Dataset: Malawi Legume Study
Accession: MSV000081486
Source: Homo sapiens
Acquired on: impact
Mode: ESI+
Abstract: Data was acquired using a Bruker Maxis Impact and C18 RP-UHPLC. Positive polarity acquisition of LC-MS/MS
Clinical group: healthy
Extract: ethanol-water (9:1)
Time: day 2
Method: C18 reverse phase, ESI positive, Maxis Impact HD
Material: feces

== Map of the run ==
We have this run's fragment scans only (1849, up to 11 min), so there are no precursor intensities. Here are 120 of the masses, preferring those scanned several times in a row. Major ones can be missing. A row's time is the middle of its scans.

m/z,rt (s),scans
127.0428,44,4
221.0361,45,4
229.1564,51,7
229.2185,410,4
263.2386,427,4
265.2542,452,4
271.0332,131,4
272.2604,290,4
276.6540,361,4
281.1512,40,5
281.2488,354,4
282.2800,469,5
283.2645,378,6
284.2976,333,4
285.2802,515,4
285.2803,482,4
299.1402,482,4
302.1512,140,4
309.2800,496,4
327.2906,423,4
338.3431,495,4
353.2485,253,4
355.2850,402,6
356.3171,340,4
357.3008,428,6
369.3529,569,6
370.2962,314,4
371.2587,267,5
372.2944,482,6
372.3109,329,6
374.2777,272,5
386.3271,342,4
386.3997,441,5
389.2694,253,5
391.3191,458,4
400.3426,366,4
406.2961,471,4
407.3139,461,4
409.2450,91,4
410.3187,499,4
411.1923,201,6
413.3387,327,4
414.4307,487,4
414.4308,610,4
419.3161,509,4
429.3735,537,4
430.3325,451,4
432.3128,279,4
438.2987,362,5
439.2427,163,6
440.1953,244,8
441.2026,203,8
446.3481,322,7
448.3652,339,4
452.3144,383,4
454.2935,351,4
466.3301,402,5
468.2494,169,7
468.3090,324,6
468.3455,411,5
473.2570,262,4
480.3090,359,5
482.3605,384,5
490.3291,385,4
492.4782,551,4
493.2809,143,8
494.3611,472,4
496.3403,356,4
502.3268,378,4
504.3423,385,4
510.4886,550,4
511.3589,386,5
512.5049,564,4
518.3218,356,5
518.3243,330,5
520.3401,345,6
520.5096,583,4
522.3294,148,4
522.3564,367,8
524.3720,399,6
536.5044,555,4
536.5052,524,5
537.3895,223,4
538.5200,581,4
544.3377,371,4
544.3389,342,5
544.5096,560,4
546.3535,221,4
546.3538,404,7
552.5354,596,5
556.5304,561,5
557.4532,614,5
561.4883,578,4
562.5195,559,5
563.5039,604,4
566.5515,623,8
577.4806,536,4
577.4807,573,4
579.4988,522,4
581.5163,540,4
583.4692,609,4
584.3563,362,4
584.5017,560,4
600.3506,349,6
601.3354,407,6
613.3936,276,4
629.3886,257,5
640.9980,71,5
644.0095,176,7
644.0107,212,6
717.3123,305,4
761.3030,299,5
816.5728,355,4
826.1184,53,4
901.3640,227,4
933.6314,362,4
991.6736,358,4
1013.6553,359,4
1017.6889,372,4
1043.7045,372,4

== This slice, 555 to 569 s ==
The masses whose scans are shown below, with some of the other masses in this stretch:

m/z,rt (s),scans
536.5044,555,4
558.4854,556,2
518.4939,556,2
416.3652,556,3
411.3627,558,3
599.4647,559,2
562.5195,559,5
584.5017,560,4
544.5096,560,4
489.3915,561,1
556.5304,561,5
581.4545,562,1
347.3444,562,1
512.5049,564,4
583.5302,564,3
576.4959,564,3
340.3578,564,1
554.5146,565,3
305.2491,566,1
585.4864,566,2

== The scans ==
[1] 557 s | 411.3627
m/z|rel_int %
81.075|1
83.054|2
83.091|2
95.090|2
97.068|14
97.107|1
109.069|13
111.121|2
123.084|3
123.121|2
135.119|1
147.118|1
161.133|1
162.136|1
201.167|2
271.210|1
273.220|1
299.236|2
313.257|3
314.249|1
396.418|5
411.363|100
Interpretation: Ion formula probably C29H47O+. This scan alone may not settle the call.

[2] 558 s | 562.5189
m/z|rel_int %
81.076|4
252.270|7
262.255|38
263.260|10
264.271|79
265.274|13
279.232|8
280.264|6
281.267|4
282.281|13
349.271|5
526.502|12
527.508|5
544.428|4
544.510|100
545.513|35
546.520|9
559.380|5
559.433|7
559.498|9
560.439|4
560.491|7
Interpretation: Lipid: Cer 36:3;O2 (C36H67NO3, [M+H]+).
Annotated peaks: 544.510 C36H66NO2+ | 526.502 C36H64NO+ | 282.281 C18H36NO+ | 280.264 C18H34NO+ | 279.232 C18H31O2+ | 264.271 C18H34N+ | 262.255 C18H32N+ | 252.270 C17H34N+

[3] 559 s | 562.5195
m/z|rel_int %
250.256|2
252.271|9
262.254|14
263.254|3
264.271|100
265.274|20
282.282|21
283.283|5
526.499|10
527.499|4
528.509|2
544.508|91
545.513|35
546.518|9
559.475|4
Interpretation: The fragments point to ceramide: Cer 18:1;O2/18:2, C36H67NO3, [M+H]+. Double-bond positions are not determined.
Annotated peaks: 544.508 C36H66NO2+ | 526.499 C36H64NO+ | 282.282 C18H36NO+ | 264.271 C18H34N+ | 262.254 C18H32N+ | 252.271 C17H34N+

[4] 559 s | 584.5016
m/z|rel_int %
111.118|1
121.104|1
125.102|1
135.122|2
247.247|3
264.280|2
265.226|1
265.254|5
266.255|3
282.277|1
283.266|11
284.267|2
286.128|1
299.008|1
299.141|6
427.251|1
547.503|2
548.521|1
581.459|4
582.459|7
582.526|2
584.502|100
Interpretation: Appears at about the same time as scan 2, and together they fit one molecule, C36H67NO3, as [M+H]+ there and [M+Na]+ here. The ion is then C36H67NNaO3+.

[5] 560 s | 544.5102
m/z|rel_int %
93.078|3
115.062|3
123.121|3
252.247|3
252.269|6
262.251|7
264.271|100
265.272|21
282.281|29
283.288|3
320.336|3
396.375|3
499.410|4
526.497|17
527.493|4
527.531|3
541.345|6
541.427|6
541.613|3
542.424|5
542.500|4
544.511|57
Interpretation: Comes out with scan 2, and the two masses fit one molecule, C36H67NO3, as [M+H]+ there and [M+H-H2O]+ here. The ion is then C36H66NO2+.
Annotated peaks: 544.511 C36H66NO2+ (precursor) | 526.497 C36H64NO+ | 282.281 C18H36NO+ | 264.271 C18H34N+ | 252.269 C17H34N+

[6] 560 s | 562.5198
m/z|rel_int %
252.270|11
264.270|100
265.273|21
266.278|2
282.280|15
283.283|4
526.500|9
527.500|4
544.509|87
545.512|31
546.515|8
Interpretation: Fragments are those of a ceramide. Mass fits Cer 18:1;O2/18:2, C36H67NO3, as [M+H]+. Double-bond positions are not determined.
Annotated peaks: 544.509 C36H66NO2+ | 526.500 C36H64NO+ | 282.280 C18H36NO+ | 264.270 C18H34N+ | 252.270 C17H34N+

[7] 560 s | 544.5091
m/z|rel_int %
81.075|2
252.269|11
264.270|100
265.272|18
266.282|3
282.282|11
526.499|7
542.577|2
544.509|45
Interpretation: Elutes with scan 2, and the two masses fit one molecule, C36H67NO3, as [M+H]+ there and [M+H-H2O]+ here. So this ion is probably C36H66NO2+.
Annotated peaks: 544.509 C36H66NO2+ (precursor) | 526.499 C36H64NO+ | 282.282 C18H36NO+ | 264.270 C18H34N+ | 252.269 C17H34N+

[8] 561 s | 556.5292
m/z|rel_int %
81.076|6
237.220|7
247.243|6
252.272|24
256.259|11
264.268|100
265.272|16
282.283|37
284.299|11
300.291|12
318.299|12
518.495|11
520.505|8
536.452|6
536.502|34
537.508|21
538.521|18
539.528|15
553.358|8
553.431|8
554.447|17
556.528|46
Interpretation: Tentatively the lipid Cer 34:0;O3 (C34H69NO4, [M+H]+). Confidence 0.69.
Annotated peaks: 556.528 C34H70NO4+ (precursor) | 538.521 C34H68NO3+ | 300.291 C18H38NO2+ | 284.299 C18H38NO+ | 282.283 C18H36NO+ | 264.268 C18H34N+ | 252.272 C17H34N+ | 247.243 C18H31+ | 237.220 C16H29O+

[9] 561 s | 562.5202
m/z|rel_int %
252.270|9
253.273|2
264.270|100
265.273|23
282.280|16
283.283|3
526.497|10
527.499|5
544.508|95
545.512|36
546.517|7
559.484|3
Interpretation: Fragments are those of a ceramide. Mass fits Cer 18:1;O2/18:2, C36H67NO3, as [M+H]+. Double-bond positions are not determined.
Annotated peaks: 544.508 C36H66NO2+ | 526.497 C36H64NO+ | 282.280 C18H36NO+ | 264.270 C18H34N+ | 252.270 C17H34N+

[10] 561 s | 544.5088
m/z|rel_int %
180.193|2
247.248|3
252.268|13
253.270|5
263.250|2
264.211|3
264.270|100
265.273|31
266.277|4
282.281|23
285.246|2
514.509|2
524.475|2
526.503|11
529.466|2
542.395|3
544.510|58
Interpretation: Appears at about the same time as scan 2, and the two masses fit one molecule, C36H67NO3, as [M+H]+ there and [M+H-H2O]+ here. The ion is then C36H66NO2+.
Annotated peaks: 544.510 C36H66NO2+ (precursor) | 526.503 C36H64NO+ | 282.281 C18H36NO+ | 264.270 C18H34N+ | 252.268 C17H34N+

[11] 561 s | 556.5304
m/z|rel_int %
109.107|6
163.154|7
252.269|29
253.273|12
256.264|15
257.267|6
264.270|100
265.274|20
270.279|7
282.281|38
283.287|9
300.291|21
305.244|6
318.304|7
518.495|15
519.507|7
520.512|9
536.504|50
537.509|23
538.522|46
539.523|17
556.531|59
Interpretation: The ion is C34H70NO4+. Confidence 1.00. Class: Sphingolipids.
Annotated peaks: 556.531 C34H70NO4+ (precursor) | 538.522 C34H68NO3+ | 520.512 C34H66NO2+ | 318.304 C18H40NO3+ | 300.291 C18H38NO2+ | 282.281 C18H36NO+ | 270.279 C17H36NO+ | 264.270 C18H34N+ | 256.264 C16H34NO+ | 252.269 C17H34N+

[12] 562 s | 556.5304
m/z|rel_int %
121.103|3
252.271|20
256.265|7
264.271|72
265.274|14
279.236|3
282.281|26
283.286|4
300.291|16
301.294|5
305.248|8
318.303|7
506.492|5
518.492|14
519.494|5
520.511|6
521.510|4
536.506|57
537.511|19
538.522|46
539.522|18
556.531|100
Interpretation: The ion is C34H70NO4+. Confidence 1.00. Class: Sphingolipids.
Annotated peaks: 556.531 C34H70NO4+ (precursor) | 538.522 C34H68NO3+ | 520.511 C34H66NO2+ | 506.492 C33H64NO2+ | 318.303 C18H40NO3+ | 305.248 C20H33O2+ | 300.291 C18H38NO2+ | 282.281 C18H36NO+ | 279.236 C18H31O2+ | 264.271 C18H34N+ | 256.265 C16H34NO+ | 252.271 C17H34N+

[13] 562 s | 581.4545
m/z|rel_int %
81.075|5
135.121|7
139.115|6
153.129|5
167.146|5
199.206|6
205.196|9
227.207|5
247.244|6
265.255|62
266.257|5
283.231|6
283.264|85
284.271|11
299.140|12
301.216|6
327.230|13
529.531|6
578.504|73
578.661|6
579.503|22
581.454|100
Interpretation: Ion formula probably C38H61O4+. This scan alone may not settle the call. Confidence 0.70.
Annotated peaks: 581.454 C38H61O4+ (precursor) | 301.216 C20H29O2+ | 283.264 C18H35O2+ | 283.231 C17H31O3+ | 265.255 C18H33O+ | 247.244 C18H31+ | 205.196 C15H25+ | 199.206 C13H27O+ | 153.129 C10H17O+

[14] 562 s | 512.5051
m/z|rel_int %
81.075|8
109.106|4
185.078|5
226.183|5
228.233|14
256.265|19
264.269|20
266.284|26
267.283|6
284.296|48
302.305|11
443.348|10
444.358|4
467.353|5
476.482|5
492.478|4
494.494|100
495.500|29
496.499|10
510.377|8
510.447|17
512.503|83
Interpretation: C32H65NO3, [M+H]+: Cer 32:0;O2 or an isomer (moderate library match). Sum composition; the individual chains are not resolved. (ceramide).
Annotated peaks: 512.503 C32H66NO3+ (precursor) | 494.494 C32H64NO2+ | 476.482 C32H62NO+ | 302.305 C18H40NO2+ | 284.296 C18H38NO+ | 266.284 C18H36N+ | 256.265 C16H34NO+ | 228.233 C14H30NO+

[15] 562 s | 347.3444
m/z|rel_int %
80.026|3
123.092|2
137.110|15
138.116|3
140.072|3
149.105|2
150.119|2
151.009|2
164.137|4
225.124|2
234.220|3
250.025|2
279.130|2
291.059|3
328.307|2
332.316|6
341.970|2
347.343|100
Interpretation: Ion formula probably C23H43N2+. This scan alone may not settle the call.

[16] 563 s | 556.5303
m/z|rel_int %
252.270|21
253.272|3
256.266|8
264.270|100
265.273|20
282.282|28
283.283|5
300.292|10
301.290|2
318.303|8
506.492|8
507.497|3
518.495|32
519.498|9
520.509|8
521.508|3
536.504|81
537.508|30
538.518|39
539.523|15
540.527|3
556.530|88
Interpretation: The ion is C34H70NO4+. Confidence 1.00. Class: Sphingolipids.
Annotated peaks: 556.530 C34H70NO4+ (precursor) | 538.518 C34H68NO3+ | 520.509 C34H66NO2+ | 506.492 C33H64NO2+ | 318.303 C18H40NO3+ | 300.292 C18H38NO2+ | 282.282 C18H36NO+ | 264.270 C18H34N+ | 256.266 C16H34NO+ | 252.270 C17H34N+

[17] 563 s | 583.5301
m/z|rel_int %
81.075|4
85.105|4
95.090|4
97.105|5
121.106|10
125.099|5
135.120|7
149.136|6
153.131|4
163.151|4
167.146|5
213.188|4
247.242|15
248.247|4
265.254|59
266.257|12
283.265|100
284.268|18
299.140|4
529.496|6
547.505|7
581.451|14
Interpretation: The ion is C36H71O5+. This scan alone may not settle the call. Confidence 0.92.
Annotated peaks: 529.496 C36H65O2+ | 283.265 C18H35O2+ | 265.254 C18H33O+ | 247.242 C18H31+

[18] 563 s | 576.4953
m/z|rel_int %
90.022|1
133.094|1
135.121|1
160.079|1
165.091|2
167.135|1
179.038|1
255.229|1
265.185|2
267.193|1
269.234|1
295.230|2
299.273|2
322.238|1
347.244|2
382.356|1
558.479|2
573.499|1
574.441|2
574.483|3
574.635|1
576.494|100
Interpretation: The ion is C34H67NNaO4+. This ion alone may not settle the call.

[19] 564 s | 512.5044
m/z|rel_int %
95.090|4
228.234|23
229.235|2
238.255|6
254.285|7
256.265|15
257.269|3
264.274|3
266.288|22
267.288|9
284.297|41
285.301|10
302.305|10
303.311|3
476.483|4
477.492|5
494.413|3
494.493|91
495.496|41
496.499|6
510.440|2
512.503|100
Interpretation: Tentatively the lipid Cer 32:0;O2 (C32H65NO3, [M+H]+). Confidence 0.64.
Annotated peaks: 512.503 C32H66NO3+ (precursor) | 494.493 C32H64NO2+ | 476.483 C32H62NO+ | 302.305 C18H40NO2+ | 284.297 C18H38NO+ | 266.288 C18H36N+ | 256.265 C16H34NO+ | 254.285 C17H36N+ | 238.255 C16H32N+ | 228.234 C14H30NO+

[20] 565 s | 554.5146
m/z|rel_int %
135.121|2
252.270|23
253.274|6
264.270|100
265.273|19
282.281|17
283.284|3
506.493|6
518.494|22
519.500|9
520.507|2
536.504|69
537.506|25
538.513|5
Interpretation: Tentatively the lipid Cer 34:1;O3 (C34H67NO4, [M+H]+). Confidence 0.51.
Annotated peaks: 536.504 C34H66NO3+ | 518.494 C34H64NO2+ | 506.493 C33H64NO2+ | 282.281 C18H36NO+ | 264.270 C18H34N+ | 252.270 C17H34N+

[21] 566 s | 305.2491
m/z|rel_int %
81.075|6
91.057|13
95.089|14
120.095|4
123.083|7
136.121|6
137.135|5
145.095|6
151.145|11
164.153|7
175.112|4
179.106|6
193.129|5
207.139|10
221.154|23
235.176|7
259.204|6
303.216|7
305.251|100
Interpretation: Ion formula probably C20H33O2+.

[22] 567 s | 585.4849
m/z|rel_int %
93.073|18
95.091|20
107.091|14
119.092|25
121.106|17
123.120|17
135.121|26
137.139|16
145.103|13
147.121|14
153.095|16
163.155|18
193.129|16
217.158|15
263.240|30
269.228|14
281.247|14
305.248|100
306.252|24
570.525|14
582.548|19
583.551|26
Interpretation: Ion formula probably C38H65O4+. Much of the strong signal is not assigned to this ion.

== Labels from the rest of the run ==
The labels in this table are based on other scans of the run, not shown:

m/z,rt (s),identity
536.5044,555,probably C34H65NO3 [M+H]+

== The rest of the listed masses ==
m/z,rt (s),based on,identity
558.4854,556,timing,probably [M+Na]+ of the molecule that gives 536.5044 (C34H65NO3)
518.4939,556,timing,probably [M+H-H2O]+ of the molecule that gives 536.5044 (C34H65NO3)
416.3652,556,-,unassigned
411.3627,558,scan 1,tentatively C29H47O+
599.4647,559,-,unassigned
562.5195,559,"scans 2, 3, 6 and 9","Cer 36:3;O2, C36H67NO3 [M+H]+"
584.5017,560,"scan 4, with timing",probably [M+Na]+ of the molecule that gives 562.5195 (Cer 36:3;O2)
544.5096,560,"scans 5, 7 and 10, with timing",probably [M+H-H2O]+ of the molecule that gives 562.5195 (Cer 36:3;O2)
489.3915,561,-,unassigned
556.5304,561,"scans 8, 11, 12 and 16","tentatively Cer 34:0;O3, C34H69NO4 [M+H]+"
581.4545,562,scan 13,tentatively C38H61O4+
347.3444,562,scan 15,tentatively C23H43N2+
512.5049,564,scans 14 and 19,"tentatively Cer 32:0;O2 or an isomer, C32H65NO3 [M+H]+"
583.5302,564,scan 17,probably C36H71O5+
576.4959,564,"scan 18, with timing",probably [M+Na]+ of the molecule that gives 554.5146 (tentatively Cer 34:1;O3)
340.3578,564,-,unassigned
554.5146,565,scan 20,"tentatively Cer 34:1;O3, C34H67NO4 [M+H]+"
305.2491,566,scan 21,tentatively C20H33O2+
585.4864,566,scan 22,tentatively C38H65O4+ (the spectrum may be mixed)

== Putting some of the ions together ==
- At 555 s, 3 masses probably come from one molecule, C34H65NO3: 536.5044 [M+H]+, 558.4854 [M+Na]+ and 518.4939 [M+H-H2O]+.
- At 559 s, 3 masses probably come from one molecule, Cer 36:3;O2 (C36H67NO3): 562.5195 [M+H]+, 584.5017 [M+Na]+ and 544.5096 [M+H-H2O]+.
- At 565 s, 2 masses probably come from one molecule, tentatively Cer 34:1;O3 (C34H67NO4): 554.5146 [M+H]+ and 576.4959 [M+Na]+.